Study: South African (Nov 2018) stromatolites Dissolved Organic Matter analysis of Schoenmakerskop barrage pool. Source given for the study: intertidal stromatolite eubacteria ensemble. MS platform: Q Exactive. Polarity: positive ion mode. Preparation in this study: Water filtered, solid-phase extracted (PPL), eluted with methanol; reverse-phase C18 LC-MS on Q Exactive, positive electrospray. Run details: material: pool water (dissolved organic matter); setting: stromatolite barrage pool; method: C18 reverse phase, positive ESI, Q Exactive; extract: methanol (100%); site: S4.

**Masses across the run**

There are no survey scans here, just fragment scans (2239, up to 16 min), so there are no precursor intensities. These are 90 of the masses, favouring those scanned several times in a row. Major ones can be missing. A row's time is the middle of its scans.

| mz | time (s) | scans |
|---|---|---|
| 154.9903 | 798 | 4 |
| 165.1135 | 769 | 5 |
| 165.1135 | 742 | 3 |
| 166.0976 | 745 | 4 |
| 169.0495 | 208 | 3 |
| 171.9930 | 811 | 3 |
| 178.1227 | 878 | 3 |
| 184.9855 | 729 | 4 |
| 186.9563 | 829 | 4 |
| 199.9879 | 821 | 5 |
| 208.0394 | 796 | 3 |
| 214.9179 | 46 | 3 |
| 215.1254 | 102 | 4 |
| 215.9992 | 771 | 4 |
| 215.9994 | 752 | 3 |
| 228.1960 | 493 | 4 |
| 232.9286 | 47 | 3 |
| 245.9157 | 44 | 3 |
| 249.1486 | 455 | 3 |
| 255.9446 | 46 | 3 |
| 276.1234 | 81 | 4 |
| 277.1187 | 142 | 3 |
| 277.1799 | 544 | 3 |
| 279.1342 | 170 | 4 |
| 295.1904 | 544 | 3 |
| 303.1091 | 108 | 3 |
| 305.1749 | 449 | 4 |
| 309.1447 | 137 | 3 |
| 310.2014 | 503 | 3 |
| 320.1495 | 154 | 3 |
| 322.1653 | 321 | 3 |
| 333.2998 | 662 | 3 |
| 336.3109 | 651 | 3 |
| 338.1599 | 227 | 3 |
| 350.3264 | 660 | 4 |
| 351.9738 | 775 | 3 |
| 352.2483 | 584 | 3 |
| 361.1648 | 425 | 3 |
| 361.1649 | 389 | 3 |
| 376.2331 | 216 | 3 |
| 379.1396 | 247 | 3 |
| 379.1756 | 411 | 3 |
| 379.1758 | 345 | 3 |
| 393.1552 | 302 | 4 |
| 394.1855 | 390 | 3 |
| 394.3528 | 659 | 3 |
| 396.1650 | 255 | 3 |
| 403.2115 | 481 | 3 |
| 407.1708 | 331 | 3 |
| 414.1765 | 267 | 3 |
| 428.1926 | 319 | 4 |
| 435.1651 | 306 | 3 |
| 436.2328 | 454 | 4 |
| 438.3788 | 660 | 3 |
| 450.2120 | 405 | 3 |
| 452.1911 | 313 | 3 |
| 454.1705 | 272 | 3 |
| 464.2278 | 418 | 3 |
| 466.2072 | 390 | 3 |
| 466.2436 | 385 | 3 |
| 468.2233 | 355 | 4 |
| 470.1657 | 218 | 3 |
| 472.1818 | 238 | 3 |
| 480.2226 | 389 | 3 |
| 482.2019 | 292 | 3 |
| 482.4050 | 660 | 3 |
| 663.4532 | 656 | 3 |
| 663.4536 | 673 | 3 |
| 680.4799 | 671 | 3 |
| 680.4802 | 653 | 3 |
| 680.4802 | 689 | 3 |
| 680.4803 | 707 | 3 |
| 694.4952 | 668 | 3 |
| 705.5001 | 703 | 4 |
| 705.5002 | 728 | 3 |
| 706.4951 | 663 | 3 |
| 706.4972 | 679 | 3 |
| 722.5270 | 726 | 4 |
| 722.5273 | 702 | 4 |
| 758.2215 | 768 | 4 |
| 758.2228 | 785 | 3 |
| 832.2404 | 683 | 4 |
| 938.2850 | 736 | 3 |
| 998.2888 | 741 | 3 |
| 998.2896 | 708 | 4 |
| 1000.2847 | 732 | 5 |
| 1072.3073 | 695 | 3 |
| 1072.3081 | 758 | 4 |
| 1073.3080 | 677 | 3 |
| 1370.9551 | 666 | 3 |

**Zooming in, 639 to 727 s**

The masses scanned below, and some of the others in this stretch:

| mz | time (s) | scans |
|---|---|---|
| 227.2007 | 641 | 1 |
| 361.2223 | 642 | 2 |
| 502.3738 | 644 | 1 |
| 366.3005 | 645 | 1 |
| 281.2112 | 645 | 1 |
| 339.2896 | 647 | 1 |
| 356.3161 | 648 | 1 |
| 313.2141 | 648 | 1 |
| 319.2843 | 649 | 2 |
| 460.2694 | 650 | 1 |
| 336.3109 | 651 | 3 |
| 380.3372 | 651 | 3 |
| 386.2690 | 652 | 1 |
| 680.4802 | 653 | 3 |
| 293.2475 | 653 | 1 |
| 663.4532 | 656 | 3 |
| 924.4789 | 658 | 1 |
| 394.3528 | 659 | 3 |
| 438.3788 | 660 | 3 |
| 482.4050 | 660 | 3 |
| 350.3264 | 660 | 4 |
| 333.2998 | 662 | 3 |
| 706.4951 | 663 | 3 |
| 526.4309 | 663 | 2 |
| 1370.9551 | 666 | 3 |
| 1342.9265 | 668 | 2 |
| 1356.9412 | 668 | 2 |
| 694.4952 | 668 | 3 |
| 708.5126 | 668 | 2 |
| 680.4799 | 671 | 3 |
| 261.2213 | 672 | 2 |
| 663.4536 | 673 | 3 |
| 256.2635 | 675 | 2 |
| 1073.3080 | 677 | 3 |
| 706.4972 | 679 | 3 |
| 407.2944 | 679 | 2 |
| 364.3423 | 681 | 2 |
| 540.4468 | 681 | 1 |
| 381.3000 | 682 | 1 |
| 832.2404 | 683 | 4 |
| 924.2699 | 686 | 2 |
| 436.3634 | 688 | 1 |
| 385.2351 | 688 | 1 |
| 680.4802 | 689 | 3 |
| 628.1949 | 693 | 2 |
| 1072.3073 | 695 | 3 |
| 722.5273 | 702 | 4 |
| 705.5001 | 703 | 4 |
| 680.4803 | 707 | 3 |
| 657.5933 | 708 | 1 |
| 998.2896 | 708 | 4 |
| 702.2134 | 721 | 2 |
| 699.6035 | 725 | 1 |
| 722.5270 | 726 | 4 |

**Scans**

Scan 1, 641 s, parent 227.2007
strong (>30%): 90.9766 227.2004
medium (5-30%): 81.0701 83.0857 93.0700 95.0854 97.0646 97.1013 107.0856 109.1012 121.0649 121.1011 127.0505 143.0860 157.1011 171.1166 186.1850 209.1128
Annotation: Tentative composition C14H27O2+.

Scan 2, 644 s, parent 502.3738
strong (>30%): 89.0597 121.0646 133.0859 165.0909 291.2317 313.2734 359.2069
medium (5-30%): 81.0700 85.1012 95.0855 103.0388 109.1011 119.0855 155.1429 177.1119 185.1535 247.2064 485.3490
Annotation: Likely formula C27H48O7 ([M+NH4]+, ion C27H52NO7+). Confidence 0.91. Likely class: Benzene and substituted derivatives.
Candidates for C27H48O7 [M+NH4]+, with the chance of each:
  CCCCCCC(C)(C)c1ccc(OCCOCCOCCOCCOCCOCCO)cc1 21%
  CCCCCCCCCc1ccc(OCCOCCOCCOCCOCCOCCO)cc1 14%
  not listed 65%
Peak formulas, by exact mass:
  81.0700 C6H9+
  85.1012 C6H13+
  95.0855 C7H11+
  103.0388 C4H7O3+
  109.1011 C8H13+
  119.0855 C9H11+
  121.0646 C8H9O+
  155.1429 C10H19O+
  165.0909 C10H13O2+
  185.1535 C11H21O2+
  247.2064 C17H27O+
  313.2734 C19H37O3+
  359.2069 C18H31O7+

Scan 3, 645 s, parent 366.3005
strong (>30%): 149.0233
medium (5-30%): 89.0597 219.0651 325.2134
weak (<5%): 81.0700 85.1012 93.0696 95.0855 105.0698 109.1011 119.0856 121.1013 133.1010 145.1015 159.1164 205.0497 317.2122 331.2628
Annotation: Tentative composition C22H40NO3+.

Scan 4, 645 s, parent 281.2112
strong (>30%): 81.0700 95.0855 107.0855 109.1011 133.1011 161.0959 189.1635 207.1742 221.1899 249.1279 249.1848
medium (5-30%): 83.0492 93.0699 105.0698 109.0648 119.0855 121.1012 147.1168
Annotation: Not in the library, but it fragments like Methyl jasmonate (CCC=CCC1C(=O)CCC1CC(=O)OC) offset by +56.0626 = +C4H8. Formula C17H28O3, [M+H]+. The formula is firmer than the structure.
Peak formulas, by exact mass:
  81.0700 C6H9+
  83.0492 C5H7O+
  93.0699 C7H9+
  95.0855 C7H11+
  105.0698 C8H9+
  107.0855 C8H11+
  109.0648 C7H9O+
  109.1011 C8H13+
  119.0855 C9H11+
  121.1012 C9H13+
  133.1011 C10H13+
  147.1168 C11H15+
  189.1635 C14H21+ (C3H8O3 lost)
  207.1742 C14H23O+ (C3H6O2 lost)
  221.1899 C15H25O+ (C2H4O2 lost)
  249.1848 C16H25O2+ (CH4O lost)

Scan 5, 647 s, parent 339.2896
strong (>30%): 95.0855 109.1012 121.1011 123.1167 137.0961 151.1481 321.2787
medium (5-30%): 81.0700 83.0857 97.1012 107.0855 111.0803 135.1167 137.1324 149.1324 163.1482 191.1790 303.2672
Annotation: Level 3: related to FA 18:2, with +C3H6O (+58.0419 Da). So [M+H]+ of C21H38O3. Treat the relationship as a lead only.
Peak formulas, by exact mass:
  81.0700 C6H9+
  83.0857 C6H11+
  95.0855 C7H11+
  97.1012 C7H13+
  107.0855 C8H11+
  109.1012 C8H13+
  111.0803 C7H11O+
  121.1011 C9H13+
  123.1167 C9H15+
  135.1167 C10H15+
  137.0961 C9H13O+
  137.1324 C10H17+
  149.1324 C11H17+
  151.1481 C11H19+
  163.1482 C12H19+
  303.2672 C21H35O+ (2 H2O lost)
  321.2787 C21H37O2+ (H2O lost)

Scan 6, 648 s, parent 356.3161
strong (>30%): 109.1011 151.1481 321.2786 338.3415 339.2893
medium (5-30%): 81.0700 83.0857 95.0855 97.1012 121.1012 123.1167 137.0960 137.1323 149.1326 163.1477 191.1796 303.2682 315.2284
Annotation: Appears at about the same time as scan 5, and the two masses fit one molecule, C21H38O3, as [M+H]+ there and [M+NH4]+ here. So this ion is probably C21H42NO3+.
Peak formulas, by exact mass:
  81.0700 C6H9+
  83.0857 C6H11+
  95.0855 C7H11+
  97.1012 C7H13+
  109.1011 C8H13+
  121.1012 C9H13+
  123.1167 C9H15+
  137.0960 C9H13O+
  137.1323 C10H17+
  149.1326 C11H17+
  151.1481 C11H19+
  163.1477 C12H19+
  191.1796 C14H23+
  303.2682 C21H35O+ (2 H2O + NH3 lost)
  321.2786 C21H37O2+ (H2O + NH3 lost)
  339.2893 C21H39O3+ (NH3 lost)

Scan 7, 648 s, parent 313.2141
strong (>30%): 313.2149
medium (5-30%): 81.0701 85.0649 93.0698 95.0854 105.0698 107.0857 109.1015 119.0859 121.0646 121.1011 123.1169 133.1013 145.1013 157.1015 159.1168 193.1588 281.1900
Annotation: Composition C19H30NaO2+; not identified further. This ion alone may not settle the call. Confidence 0.96.
Peak formulas, by exact mass:
  81.0701 C6H9+
  85.0649 C5H9O+
  93.0698 C7H9+
  95.0854 C7H11+
  105.0698 C8H9+
  107.0857 C8H11+
  109.1015 C8H13+
  119.0859 C9H11+
  121.0646 C8H9O+
  121.1011 C9H13+
  123.1169 C9H15+
  133.1013 C10H13+
  145.1013 C11H13+
  157.1015 C12H13+
  159.1168 C12H15+
  193.1588 C13H21O+
  313.2149 C19H30NaO2+ precursor

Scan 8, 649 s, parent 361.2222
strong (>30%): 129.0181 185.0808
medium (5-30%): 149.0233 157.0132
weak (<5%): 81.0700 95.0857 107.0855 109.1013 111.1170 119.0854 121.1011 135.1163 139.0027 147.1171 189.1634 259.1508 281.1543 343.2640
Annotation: [M+H]+ of C18H32O7: Tributyl citrate, CCCCOC(=O)CC(O)(CC(=O)OCCCC)C(=O)OCCCC, or an isomer much like it. Confidence 0.97. Likely class: Carboxylic acids and derivatives.
Candidates for C18H32O7 [M+H]+, with the chance of each:
  Tributyl citrate, CCCCOC(=O)CC(O)(CC(=O)OCCCC)C(=O)OCCCC 29%
  tris(2-methylpropyl) 2-hydroxypropane-1,2,3-tricarboxylate, CC(C)COC(=O)CC(O)(CC(=O)OCC(C)C)C(=O)OCC(C)C 4%
  not listed 67%
Peak formulas, by exact mass:
  81.0700 C6H9+
  95.0857 C7H11+
  107.0855 C8H11+
  109.1013 C8H13+
  111.1170 C8H15+
  129.0181 C5H5O4+
  149.0233 C8H5O3+
  157.0132 C6H5O5+
  185.0808 C9H13O4+

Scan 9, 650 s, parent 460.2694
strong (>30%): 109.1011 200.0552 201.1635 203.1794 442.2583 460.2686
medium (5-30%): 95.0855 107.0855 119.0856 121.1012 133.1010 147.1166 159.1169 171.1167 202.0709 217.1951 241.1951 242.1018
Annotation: Composition C26H38NO6+; not identified further. Confidence 1.00.
Peak formulas, by exact mass:
  95.0855 C7H11+
  107.0855 C8H11+
  109.1011 C8H13+
  119.0856 C9H11+
  121.1012 C9H13+
  133.1010 C10H13+
  147.1166 C11H15+
  159.1169 C12H15+
  171.1167 C13H15+
  200.0552 C8H10NO5+
  201.1635 C15H21+
  202.0709 C8H12NO5+
  203.1794 C15H23+
  217.1951 C16H25+
  241.1951 C18H25+
  242.1018 C11H16NO5+
  442.2583 C26H36NO5+ (H2O lost)
  460.2686 C26H38NO6+ precursor

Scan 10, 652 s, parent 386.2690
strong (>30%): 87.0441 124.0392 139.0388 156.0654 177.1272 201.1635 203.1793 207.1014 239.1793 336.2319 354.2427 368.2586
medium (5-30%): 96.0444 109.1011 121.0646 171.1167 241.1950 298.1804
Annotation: Composition C24H36NO3+; not identified further. Confidence 0.99.
Candidates for C24H35NO3 [M+H]+, with the chance of each:
  Ascosalipyrrolidinone B, CC=C(C)C1C(C)=CC2CC(C)CC(C)C2C1C(=O)C1=CC(C)(OC)NC1=O 17%
  CC=C(C)C1C(C)=CC2(C)CC(C)CCC2C1C(=O)C1=CC(C)(OC)NC1=O (in silico) 4%
  not listed 79%
Peak formulas, by exact mass:
  87.0441 C4H7O2+
  96.0444 C5H6NO+
  109.1011 C8H13+
  121.0646 C8H9O+
  124.0392 C6H6NO2+
  139.0388 C7H7O3+
  156.0654 C7H10NO3+
  171.1167 C13H15+
  177.1272 C12H17O+
  201.1635 C15H21+
  203.1793 C15H23+
  207.1014 C12H15O3+
  239.1793 C18H23+
  241.1950 C18H25+
  298.1804 C19H24NO2+ (C5H12O lost)
  336.2319 C23H30NO+
  354.2427 C23H32NO2+ (CH4O lost)
  368.2586 C24H34NO2+ (H2O lost)

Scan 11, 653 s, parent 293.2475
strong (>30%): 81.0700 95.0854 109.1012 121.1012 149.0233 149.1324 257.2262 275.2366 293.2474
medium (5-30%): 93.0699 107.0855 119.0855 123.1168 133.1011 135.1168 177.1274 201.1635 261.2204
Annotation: Likely formula C19H32O2 ([M+H]+, ion C19H33O2+). Confidence 0.84.
Peak formulas, by exact mass:
  81.0700 C6H9+
  93.0699 C7H9+
  95.0854 C7H11+
  107.0855 C8H11+
  109.1012 C8H13+
  119.0855 C9H11+
  121.1012 C9H13+
  123.1168 C9H15+
  133.1011 C10H13+
  135.1168 C10H15+
  149.1324 C11H17+
  177.1274 C12H17O+
  257.2262 C19H29+ (2 H2O lost)
  261.2204 C18H29O+ (CH4O lost)
  275.2366 C19H31O+ (H2O lost)
  293.2474 C19H33O2+ precursor

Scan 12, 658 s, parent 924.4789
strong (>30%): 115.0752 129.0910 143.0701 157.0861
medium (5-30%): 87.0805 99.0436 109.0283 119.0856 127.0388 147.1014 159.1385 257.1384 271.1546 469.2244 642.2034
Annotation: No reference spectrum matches. Formula: undetermined. Low-mass fragments fit 157.0861 C8H13O3+, 147.1014 C7H15O3+, 143.0701 C7H11O3+, 129.0910 C7H13O2+, 127.0388 C6H7O3+, 119.0856 C9H11+, 115.0752 C6H11O2+, 109.0283 C6H5O2+, 99.0436 C5H7O2+, 87.0805 C5H11O+.

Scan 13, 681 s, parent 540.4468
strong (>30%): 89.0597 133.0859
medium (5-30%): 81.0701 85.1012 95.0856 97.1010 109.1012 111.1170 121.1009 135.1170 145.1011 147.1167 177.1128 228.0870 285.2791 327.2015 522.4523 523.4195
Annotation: Likely formula C28H58O8 ([M+NH4]+, ion C28H62NO8+). Confidence 0.92. Likely class: Organooxygen compounds.
Candidates for C28H58O8 [M+NH4]+, with the chance of each:
  CCCCCCCCCCCCCCOCCOCCOCCOCCOCCOCCOCCO 52%
  not listed 48%
Peak formulas, by exact mass:
  81.0701 C6H9+
  85.1012 C6H13+
  95.0856 C7H11+
  97.1010 C7H13+
  109.1012 C8H13+
  111.1170 C8H15+
  121.1009 C9H13+
  135.1170 C10H15+
  145.1011 C11H13+
  147.1167 C11H15+
  285.2791 C18H37O2+
  327.2015 C14H31O8+
  523.4195 C28H59O8+ (NH3 lost)

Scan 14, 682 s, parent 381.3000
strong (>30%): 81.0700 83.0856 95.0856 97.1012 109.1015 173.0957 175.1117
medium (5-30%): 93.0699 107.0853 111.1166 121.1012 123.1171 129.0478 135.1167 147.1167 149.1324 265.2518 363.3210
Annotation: Composition C23H41O4+; not identified further. Confidence 0.97.
Peak formulas, by exact mass:
  81.0700 C6H9+
  83.0856 C6H11+
  93.0699 C7H9+
  95.0856 C7H11+
  97.1012 C7H13+
  107.0853 C8H11+
  109.1015 C8H13+
  111.1166 C8H15+
  121.1012 C9H13+
  123.1171 C9H15+
  135.1167 C10H15+
  147.1167 C11H15+
  149.1324 C11H17+
  173.0957 C12H13O+
  175.1117 C12H15O+
  265.2518 C18H33O+

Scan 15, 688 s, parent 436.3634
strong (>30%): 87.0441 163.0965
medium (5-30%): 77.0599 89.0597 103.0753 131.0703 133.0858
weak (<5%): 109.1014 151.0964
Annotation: Tentative composition C23H50NO6+. Confidence 0.54.
Peak formulas, by exact mass:
  77.0599 C3H9O2+
  87.0441 C4H7O2+
  103.0753 C5H11O2+
  131.0703 C6H11O3+
  151.0964 C6H15O4+
  163.0965 C7H15O4+

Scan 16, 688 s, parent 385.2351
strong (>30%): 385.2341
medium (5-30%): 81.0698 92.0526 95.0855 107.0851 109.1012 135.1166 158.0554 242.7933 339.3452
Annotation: Tentative composition C22H34NaO4+. Confidence 0.51.
Peak formulas, by exact mass:
  81.0698 C6H9+
  95.0855 C7H11+
  107.0851 C8H11+
  109.1012 C8H13+
  135.1166 C10H15+
  385.2341 C22H34NaO4+ precursor

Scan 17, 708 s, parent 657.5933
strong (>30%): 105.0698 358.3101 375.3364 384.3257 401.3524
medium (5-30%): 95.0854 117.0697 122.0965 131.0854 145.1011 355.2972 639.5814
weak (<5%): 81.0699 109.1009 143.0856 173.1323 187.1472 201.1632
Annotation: Tentative composition C42H77N2O3+. Confidence 0.65.
Peak formulas, by exact mass:
  95.0854 C7H11+
  105.0698 C8H9+
  117.0697 C9H9+
  122.0965 C8H12N+
  131.0854 C10H11+
  143.0856 C11H11+
  145.1011 C11H13+
  358.3101 C24H40NO+
  375.3364 C24H43N2O+
  384.3257 C26H42NO+
  401.3524 C26H45N2O+
  639.5814 C42H75N2O2+ (H2O lost)

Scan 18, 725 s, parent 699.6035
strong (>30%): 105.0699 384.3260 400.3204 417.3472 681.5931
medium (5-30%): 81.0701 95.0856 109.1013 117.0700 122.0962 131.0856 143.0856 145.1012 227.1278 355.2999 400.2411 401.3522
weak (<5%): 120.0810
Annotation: Tentative composition C44H79N2O4+. Confidence 0.64.
Candidates for C44H78N2O4 [M+H]+, with the chance of each:
  CCCCCCC(O)CC=CCCCCCCCC(=O)NCc1cccc(CNC(=O)CCCCCCCCCCC(O)CCCCCC)c1 (in silico) 15%
  not listed 85%
Peak formulas, by exact mass:
  81.0701 C6H9+
  95.0856 C7H11+
  105.0699 C8H9+
  109.1013 C8H13+
  117.0700 C9H9+
  120.0810 C8H10N+
  122.0962 C8H12N+
  131.0856 C10H11+
  143.0856 C11H11+
  145.1012 C11H13+
  227.1278 C12H19O4+
  355.2999 C25H39O+
  384.3260 C26H42NO+
  400.3204 C26H42NO2+
  401.3522 C26H45N2O+
  417.3472 C26H45N2O2+
  681.5931 C44H77N2O3+ (H2O lost)

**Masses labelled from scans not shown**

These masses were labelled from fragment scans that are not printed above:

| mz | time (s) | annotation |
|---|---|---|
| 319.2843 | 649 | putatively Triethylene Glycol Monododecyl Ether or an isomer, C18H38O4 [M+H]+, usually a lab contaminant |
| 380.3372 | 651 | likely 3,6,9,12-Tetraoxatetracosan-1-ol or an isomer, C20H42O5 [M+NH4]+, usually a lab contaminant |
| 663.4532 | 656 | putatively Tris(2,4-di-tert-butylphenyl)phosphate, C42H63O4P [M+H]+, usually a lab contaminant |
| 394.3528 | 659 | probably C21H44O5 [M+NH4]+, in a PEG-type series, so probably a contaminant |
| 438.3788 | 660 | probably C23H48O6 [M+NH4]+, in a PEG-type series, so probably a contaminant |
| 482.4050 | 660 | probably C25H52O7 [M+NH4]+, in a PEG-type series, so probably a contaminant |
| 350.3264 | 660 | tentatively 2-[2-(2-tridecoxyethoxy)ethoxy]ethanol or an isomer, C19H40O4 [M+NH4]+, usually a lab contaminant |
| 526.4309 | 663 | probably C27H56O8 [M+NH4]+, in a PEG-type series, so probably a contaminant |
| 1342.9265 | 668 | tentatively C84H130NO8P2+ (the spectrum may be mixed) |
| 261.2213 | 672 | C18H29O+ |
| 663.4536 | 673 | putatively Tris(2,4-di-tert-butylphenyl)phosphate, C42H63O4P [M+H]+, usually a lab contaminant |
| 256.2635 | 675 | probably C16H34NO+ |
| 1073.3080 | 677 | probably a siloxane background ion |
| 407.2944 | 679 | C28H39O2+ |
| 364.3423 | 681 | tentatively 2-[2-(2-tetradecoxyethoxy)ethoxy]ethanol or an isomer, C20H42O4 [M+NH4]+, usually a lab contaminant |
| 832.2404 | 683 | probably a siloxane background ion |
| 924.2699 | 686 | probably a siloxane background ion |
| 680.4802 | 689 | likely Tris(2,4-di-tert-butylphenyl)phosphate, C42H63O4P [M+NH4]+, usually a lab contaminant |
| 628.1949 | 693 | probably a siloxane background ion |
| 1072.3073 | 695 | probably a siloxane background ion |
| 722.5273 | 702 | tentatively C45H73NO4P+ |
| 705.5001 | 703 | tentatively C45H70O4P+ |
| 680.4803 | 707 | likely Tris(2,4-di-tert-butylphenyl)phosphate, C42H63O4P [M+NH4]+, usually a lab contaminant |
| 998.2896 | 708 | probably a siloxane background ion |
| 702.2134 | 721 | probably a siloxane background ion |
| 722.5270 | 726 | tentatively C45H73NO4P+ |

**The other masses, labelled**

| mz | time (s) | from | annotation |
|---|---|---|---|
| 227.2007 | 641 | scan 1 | tentatively C14H27O2+ |
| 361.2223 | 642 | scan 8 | Tributyl citrate or an isomer, C18H32O7 [M+H]+, usually a lab contaminant |
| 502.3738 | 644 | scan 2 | probably C27H48O7 [M+NH4]+, in a PEG-type series, so probably a contaminant |
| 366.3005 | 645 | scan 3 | tentatively C22H40NO3+ |
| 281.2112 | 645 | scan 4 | probably C17H28O3 [M+H]+ |
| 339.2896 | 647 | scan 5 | probably C21H38O3 [M+H]+ |
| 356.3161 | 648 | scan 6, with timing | probably [M+NH4]+ of the molecule that gives 339.2896 (C21H38O3) |
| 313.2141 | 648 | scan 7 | probably C19H30NaO2+ |
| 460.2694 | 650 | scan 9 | C26H38NO6+ |
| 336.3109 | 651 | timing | probably [M+NH4]+ of the molecule that gives 319.2843 (putatively Triethylene Glycol Monododecyl Ether or an isomer), usually a lab contaminant |
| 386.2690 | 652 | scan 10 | C24H36NO3+ |
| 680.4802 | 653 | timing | probably [M+NH4]+ of the molecule that gives 663.4532 (putatively Tris(2,4-di-tert-butylphenyl)phosphate), usually a lab contaminant |
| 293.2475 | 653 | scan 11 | probably C19H32O2 [M+H]+ |
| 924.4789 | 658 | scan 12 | unknown |
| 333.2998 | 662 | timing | probably [M+H]+ of the molecule that gives 350.3264 (tentatively 2-[2-(2-tridecoxyethoxy)ethoxy]ethanol or an isomer), usually a lab contaminant |
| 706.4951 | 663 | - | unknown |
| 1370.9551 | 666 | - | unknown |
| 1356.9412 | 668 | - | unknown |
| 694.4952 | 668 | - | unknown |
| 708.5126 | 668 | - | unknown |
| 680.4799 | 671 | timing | probably [M+NH4]+ of the molecule that gives 663.4536 (putatively Tris(2,4-di-tert-butylphenyl)phosphate), usually a lab contaminant |
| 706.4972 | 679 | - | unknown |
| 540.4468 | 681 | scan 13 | probably C28H58O8 [M+NH4]+, in a PEG-type series, so probably a contaminant |
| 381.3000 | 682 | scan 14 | C23H41O4+ |
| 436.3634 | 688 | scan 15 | tentatively C23H50NO6+ |
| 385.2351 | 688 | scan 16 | tentatively C22H34NaO4+ |
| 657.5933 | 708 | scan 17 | tentatively C42H77N2O3+ |
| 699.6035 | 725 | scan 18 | tentatively C44H79N2O4+ |

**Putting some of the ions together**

- At 647 s, 2 masses probably come from one molecule, C21H38O3: 339.2896 [M+H]+ and 356.3161 [M+NH4]+.
- At 649 s, 2 masses probably come from one molecule, putatively Triethylene Glycol Monododecyl Ether or an isomer (C18H38O4), usually a lab contaminant: 319.2843 [M+H]+ and 336.3109 [M+NH4]+.
- At 656 s, 2 masses probably come from one molecule, putatively Tris(2,4-di-tert-butylphenyl)phosphate (C42H63O4P), usually a lab contaminant: 663.4532 [M+H]+ and 680.4802 [M+NH4]+.
- At 660 s, 2 masses probably come from one molecule, tentatively 2-[2-(2-tridecoxyethoxy)ethoxy]ethanol or an isomer (C19H40O4), usually a lab contaminant: 350.3264 [M+NH4]+ and 333.2998 [M+H]+.
- At 673 s, 2 masses probably come from one molecule, putatively Tris(2,4-di-tert-butylphenyl)phosphate (C42H63O4P), usually a lab contaminant: 663.4536 [M+H]+ and 680.4799 [M+NH4]+.